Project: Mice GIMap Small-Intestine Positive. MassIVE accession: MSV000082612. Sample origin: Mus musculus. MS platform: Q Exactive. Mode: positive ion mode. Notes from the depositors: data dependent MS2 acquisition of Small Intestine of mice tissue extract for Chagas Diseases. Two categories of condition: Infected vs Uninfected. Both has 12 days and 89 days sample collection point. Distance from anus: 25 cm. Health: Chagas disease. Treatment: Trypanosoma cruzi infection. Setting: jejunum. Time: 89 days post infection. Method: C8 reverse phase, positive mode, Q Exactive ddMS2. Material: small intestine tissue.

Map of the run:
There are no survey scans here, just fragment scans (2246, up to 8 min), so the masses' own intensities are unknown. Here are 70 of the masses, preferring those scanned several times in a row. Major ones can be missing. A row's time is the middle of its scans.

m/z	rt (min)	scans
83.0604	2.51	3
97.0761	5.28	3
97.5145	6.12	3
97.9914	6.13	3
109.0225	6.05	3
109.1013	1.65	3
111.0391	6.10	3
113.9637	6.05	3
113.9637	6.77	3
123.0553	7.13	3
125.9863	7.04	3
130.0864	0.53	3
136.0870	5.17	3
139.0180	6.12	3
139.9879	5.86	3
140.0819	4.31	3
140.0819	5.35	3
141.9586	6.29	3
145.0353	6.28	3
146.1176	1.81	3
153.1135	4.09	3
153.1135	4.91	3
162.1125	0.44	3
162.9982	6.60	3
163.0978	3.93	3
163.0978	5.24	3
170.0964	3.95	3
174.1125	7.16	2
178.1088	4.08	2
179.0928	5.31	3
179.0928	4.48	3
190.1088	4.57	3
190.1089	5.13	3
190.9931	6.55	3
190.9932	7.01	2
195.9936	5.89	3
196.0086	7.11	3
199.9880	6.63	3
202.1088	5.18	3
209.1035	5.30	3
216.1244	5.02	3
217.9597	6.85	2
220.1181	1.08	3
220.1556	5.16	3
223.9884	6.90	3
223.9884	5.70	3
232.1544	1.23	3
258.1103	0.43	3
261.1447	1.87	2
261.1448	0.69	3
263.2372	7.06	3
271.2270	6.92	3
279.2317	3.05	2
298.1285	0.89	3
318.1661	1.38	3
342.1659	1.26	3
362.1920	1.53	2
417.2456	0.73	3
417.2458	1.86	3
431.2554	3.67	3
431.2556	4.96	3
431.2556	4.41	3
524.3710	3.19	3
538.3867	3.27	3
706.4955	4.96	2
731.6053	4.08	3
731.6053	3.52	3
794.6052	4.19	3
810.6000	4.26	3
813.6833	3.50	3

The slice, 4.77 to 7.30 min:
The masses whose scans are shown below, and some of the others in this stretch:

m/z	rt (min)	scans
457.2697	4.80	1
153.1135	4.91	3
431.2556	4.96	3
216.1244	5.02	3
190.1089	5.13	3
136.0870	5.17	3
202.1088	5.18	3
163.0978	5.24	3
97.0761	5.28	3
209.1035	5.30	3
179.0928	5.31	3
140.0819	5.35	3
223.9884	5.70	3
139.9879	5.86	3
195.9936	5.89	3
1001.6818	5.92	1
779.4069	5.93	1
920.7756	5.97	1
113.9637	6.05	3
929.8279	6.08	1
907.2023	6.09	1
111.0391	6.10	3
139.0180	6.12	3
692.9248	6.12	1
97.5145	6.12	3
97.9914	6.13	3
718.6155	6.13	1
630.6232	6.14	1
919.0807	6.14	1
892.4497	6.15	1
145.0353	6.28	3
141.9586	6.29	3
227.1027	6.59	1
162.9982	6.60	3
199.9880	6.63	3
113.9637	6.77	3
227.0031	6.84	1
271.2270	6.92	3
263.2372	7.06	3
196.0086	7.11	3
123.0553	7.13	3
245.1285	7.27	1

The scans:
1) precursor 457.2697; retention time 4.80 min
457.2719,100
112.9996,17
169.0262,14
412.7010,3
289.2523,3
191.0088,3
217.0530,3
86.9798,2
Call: C22H43NaO6P+; most likely C22H43O6P as [M+Na]+. No structure assigned. This ion alone may not settle the call.
Peak assignments:
191.0088 = C4H9NaO5P+
289.2523 = C20H33O+
457.2719 = precursor

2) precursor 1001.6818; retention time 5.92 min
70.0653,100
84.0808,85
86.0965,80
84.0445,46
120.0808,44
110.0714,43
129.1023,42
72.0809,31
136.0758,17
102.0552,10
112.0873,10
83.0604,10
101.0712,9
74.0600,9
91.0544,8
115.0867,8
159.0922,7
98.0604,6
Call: By mass alone: 159.0922 C10H11N2+, 136.0758 C8H10NO+, 129.1023 C6H13N2O+, 120.0808 C8H10N+, 115.0867 C5H11N2O+, 112.0873 C5H10N3+, 110.0714 C5H8N3+, 102.0552 C4H8NO2+, 101.0712 C4H9N2O+, 98.0604 C5H8NO+, 91.0544 C7H7+, 86.0965 C5H12N+, 84.0808 C5H10N+, 84.0445 C4H6NO+, 83.0604 C4H7N2+, 74.0600 C3H8NO+, 72.0809 C4H10N+, 70.0653 C4H8N+. No formula scored well. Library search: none.

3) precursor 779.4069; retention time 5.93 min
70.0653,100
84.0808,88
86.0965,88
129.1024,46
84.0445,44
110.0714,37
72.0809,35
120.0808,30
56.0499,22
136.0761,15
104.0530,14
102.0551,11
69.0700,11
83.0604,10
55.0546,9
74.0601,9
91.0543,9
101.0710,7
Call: By mass alone: 136.0761 C8H10NO+, 129.1024 C6H13N2O+, 120.0808 C8H10N+, 110.0714 C5H8N3+, 102.0551 C4H8NO2+, 101.0710 C4H9N2O+, 91.0543 C7H7+, 86.0965 C5H12N+, 84.0808 C5H10N+, 84.0445 C4H6NO+, 83.0604 C4H7N2+, 74.0601 C3H8NO+, 72.0809 C4H10N+, 70.0653 C4H8N+, 69.0700 C5H9+, 56.0499 C3H6N+, 55.0546 C4H7+. No formula scored well. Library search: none.

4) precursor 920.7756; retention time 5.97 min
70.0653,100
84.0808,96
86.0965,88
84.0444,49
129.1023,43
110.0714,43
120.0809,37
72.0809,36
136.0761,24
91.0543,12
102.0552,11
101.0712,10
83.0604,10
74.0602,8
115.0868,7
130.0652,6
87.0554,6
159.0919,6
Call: By mass alone: 159.0919 C10H11N2+, 136.0761 C8H10NO+, 130.0652 C9H8N+, 129.1023 C6H13N2O+, 120.0809 C8H10N+, 115.0868 C5H11N2O+, 110.0714 C5H8N3+, 102.0552 C4H8NO2+, 101.0712 C4H9N2O+, 91.0543 C7H7+, 87.0554 C3H7N2O+, 86.0965 C5H12N+, 84.0808 C5H10N+, 84.0444 C4H6NO+, 83.0604 C4H7N2+, 74.0602 C3H8NO+, 72.0809 C4H10N+, 70.0653 C4H8N+. No formula scored well. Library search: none.

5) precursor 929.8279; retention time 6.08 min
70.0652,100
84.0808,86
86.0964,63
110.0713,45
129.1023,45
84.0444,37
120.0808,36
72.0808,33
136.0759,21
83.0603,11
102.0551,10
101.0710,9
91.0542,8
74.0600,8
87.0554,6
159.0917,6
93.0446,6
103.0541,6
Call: By mass alone: 159.0917 C10H11N2+, 136.0759 C8H10NO+, 129.1023 C6H13N2O+, 120.0808 C8H10N+, 110.0713 C5H8N3+, 103.0541 C8H7+, 102.0551 C4H8NO2+, 101.0710 C4H9N2O+, 93.0446 C5H5N2+, 91.0542 C7H7+, 87.0554 C3H7N2O+, 86.0964 C5H12N+, 84.0808 C5H10N+, 84.0444 C4H6NO+, 83.0603 C4H7N2+, 74.0600 C3H8NO+, 72.0808 C4H10N+, 70.0652 C4H8N+. No formula scored well. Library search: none.

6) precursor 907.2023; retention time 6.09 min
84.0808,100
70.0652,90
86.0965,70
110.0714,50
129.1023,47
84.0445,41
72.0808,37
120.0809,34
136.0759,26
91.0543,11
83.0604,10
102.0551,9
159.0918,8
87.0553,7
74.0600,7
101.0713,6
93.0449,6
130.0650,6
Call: By mass alone: 159.0918 C10H11N2+, 136.0759 C8H10NO+, 130.0650 C9H8N+, 129.1023 C6H13N2O+, 120.0809 C8H10N+, 110.0714 C5H8N3+, 102.0551 C4H8NO2+, 101.0713 C4H9N2O+, 93.0449 C5H5N2+, 91.0543 C7H7+, 87.0553 C3H7N2O+, 86.0965 C5H12N+, 84.0808 C5H10N+, 84.0445 C4H6NO+, 83.0604 C4H7N2+, 74.0600 C3H8NO+, 72.0808 C4H10N+, 70.0652 C4H8N+. No formula scored well. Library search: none.

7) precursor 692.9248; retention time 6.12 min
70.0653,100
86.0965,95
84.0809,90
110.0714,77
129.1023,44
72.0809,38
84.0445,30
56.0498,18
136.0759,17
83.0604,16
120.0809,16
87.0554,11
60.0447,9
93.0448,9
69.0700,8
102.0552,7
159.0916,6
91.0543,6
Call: By mass alone: 159.0916 C10H11N2+, 136.0759 C8H10NO+, 129.1023 C6H13N2O+, 120.0809 C8H10N+, 110.0714 C5H8N3+, 102.0552 C4H8NO2+, 93.0448 C5H5N2+, 91.0543 C7H7+, 87.0554 C3H7N2O+, 86.0965 C5H12N+, 84.0809 C5H10N+, 84.0445 C4H6NO+, 83.0604 C4H7N2+, 72.0809 C4H10N+, 70.0653 C4H8N+, 69.0700 C5H9+, 60.0447 C2H6NO+, 56.0498 C3H6N+. No formula scored well. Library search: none.

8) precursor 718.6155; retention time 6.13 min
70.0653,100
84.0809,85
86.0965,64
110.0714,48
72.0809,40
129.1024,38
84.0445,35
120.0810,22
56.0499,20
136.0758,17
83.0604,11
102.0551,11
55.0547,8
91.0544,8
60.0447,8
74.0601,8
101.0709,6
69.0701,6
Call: By mass alone: 136.0758 C8H10NO+, 129.1024 C6H13N2O+, 120.0810 C8H10N+, 110.0714 C5H8N3+, 102.0551 C4H8NO2+, 101.0709 C4H9N2O+, 91.0544 C7H7+, 86.0965 C5H12N+, 84.0809 C5H10N+, 84.0445 C4H6NO+, 83.0604 C4H7N2+, 74.0601 C3H8NO+, 72.0809 C4H10N+, 70.0653 C4H8N+, 69.0701 C5H9+, 60.0447 C2H6NO+, 56.0499 C3H6N+, 55.0547 C4H7+. No formula scored well. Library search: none.

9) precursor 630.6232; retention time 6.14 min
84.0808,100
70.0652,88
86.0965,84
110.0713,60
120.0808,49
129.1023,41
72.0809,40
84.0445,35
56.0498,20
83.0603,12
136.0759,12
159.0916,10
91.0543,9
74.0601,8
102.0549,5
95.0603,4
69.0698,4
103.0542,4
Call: By mass alone: 159.0916 C10H11N2+, 136.0759 C8H10NO+, 129.1023 C6H13N2O+, 120.0808 C8H10N+, 110.0713 C5H8N3+, 102.0549 C4H8NO2+, 91.0543 C7H7+, 86.0965 C5H12N+, 84.0808 C5H10N+, 84.0445 C4H6NO+, 83.0603 C4H7N2+, 74.0601 C3H8NO+, 72.0809 C4H10N+, 70.0652 C4H8N+, 56.0498 C3H6N+. No formula scored well. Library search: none.

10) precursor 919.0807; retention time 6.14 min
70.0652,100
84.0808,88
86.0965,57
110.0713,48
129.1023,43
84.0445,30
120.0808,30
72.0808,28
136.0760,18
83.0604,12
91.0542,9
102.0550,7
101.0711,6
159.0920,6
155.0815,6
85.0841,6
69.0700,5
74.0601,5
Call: By mass alone: 159.0920 C10H11N2+, 155.0815 C7H11N2O2+, 136.0760 C8H10NO+, 129.1023 C6H13N2O+, 120.0808 C8H10N+, 110.0713 C5H8N3+, 102.0550 C4H8NO2+, 101.0711 C4H9N2O+, 91.0542 C7H7+, 86.0965 C5H12N+, 84.0808 C5H10N+, 84.0445 C4H6NO+, 83.0604 C4H7N2+, 74.0601 C3H8NO+, 72.0808 C4H10N+, 70.0652 C4H8N+, 69.0700 C5H9+. No formula scored well. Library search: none.

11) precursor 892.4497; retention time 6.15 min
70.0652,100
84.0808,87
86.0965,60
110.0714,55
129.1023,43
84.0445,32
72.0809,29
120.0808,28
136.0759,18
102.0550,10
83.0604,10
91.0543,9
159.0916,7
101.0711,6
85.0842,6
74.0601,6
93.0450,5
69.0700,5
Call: By mass alone: 159.0916 C10H11N2+, 136.0759 C8H10NO+, 129.1023 C6H13N2O+, 120.0808 C8H10N+, 110.0714 C5H8N3+, 102.0550 C4H8NO2+, 101.0711 C4H9N2O+, 93.0450 C5H5N2+, 91.0543 C7H7+, 86.0965 C5H12N+, 84.0808 C5H10N+, 84.0445 C4H6NO+, 83.0604 C4H7N2+, 74.0601 C3H8NO+, 72.0809 C4H10N+, 70.0652 C4H8N+, 69.0700 C5H9+. No formula scored well. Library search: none.

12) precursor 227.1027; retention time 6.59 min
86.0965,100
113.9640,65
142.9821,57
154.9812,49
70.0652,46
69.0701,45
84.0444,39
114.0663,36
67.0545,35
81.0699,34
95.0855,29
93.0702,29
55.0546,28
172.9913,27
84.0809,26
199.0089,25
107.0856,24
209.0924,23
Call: Best ion formula, uncertain: C10H15N2O4+.
Peak assignments:
55.0546 = C4H7+ (loss of C6H8N2O4)
67.0545 = C5H7+ (loss of C5H8N2O4)
69.0701 = C5H9+ (loss of C5H6N2O4)
70.0652 = C4H8N+ (loss of C6H7NO4)
81.0699 = C6H9+ (loss of C4H6N2O4)
84.0444 = C4H6NO+ (loss of C6H9NO3)
84.0809 = C5H10N+ (loss of C5H5NO4)
86.0965 = C5H12N+ (loss of C5H3NO4)
93.0702 = C7H9+ (loss of C3H6N2O4)
95.0855 = C7H11+ (loss of C3H4N2O4)
107.0856 = C8H11+ (loss of C2H4N2O4)
209.0924 = C10H13N2O3+ (loss of H2O)

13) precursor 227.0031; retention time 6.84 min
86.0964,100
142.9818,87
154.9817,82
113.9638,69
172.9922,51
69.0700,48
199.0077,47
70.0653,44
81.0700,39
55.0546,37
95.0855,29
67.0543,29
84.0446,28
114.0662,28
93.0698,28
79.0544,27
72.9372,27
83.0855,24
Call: Losses from the precursor: CO to 199.0077. No formula scored well. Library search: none.

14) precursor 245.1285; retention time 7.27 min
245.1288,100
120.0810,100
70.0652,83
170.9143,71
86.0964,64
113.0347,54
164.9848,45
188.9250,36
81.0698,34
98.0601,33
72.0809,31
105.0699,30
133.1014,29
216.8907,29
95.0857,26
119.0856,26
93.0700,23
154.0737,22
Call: [M+H]+ of C14H16N2O2; probably cyclo(L-Phe-D-Pro), O=C1NC(Cc2ccccc2)C(=O)N2CCCC12 or a near isomer.
Peak assignments:
70.0652 = C4H8N+ (loss of C10H9NO2)
72.0809 = C4H10N+ (loss of C10H7NO2)
81.0698 = C6H9+ (loss of C8H8N2O2)
86.0964 = C5H12N+ (loss of C9H5NO2)
93.0700 = C7H9+ (loss of C7H8N2O2)
95.0857 = C7H11+ (loss of C7H6N2O2)
98.0601 = C5H8NO+ (loss of C9H9NO)
105.0699 = C8H9+ (loss of C6H8N2O2)
113.0347 = C4H5N2O2+ (loss of C10H12)
119.0856 = C9H11+ (loss of C5H6N2O2)
120.0810 = C8H10N+ (loss of C6H7NO2)
133.1014 = C10H13+ (loss of C4H4N2O2)
154.0737 = C7H10N2O2+•
245.1288 = precursor

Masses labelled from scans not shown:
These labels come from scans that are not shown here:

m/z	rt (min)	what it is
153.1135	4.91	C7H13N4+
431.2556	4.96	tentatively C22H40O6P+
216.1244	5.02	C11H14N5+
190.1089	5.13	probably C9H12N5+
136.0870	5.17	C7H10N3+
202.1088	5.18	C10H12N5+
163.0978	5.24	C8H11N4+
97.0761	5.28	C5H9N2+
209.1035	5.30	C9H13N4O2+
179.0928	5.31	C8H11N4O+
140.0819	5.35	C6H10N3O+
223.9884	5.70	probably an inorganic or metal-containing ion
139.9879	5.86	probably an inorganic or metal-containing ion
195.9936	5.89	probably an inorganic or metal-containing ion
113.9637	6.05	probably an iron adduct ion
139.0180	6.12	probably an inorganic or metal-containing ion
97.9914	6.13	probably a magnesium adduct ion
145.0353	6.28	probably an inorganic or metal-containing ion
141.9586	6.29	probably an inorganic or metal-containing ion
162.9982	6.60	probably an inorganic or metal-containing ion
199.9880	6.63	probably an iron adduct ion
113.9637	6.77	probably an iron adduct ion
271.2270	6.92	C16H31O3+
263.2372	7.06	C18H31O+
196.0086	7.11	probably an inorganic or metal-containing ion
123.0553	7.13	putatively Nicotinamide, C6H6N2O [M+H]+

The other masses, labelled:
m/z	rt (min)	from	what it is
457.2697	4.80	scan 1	probably C22H43O6P [M+Na]+
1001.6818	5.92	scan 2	unlabelled
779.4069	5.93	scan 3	unlabelled
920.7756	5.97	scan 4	unlabelled
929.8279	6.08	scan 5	unlabelled
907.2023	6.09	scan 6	unlabelled
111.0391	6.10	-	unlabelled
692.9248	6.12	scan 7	unlabelled
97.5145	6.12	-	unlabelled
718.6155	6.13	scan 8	unlabelled
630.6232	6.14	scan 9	unlabelled
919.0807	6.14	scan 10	unlabelled
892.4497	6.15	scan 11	unlabelled
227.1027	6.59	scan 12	tentatively C10H15N2O4+
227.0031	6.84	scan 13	unlabelled
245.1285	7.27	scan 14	likely cyclo(L-Phe-D-Pro) or an isomer, C14H16N2O2 [M+H]+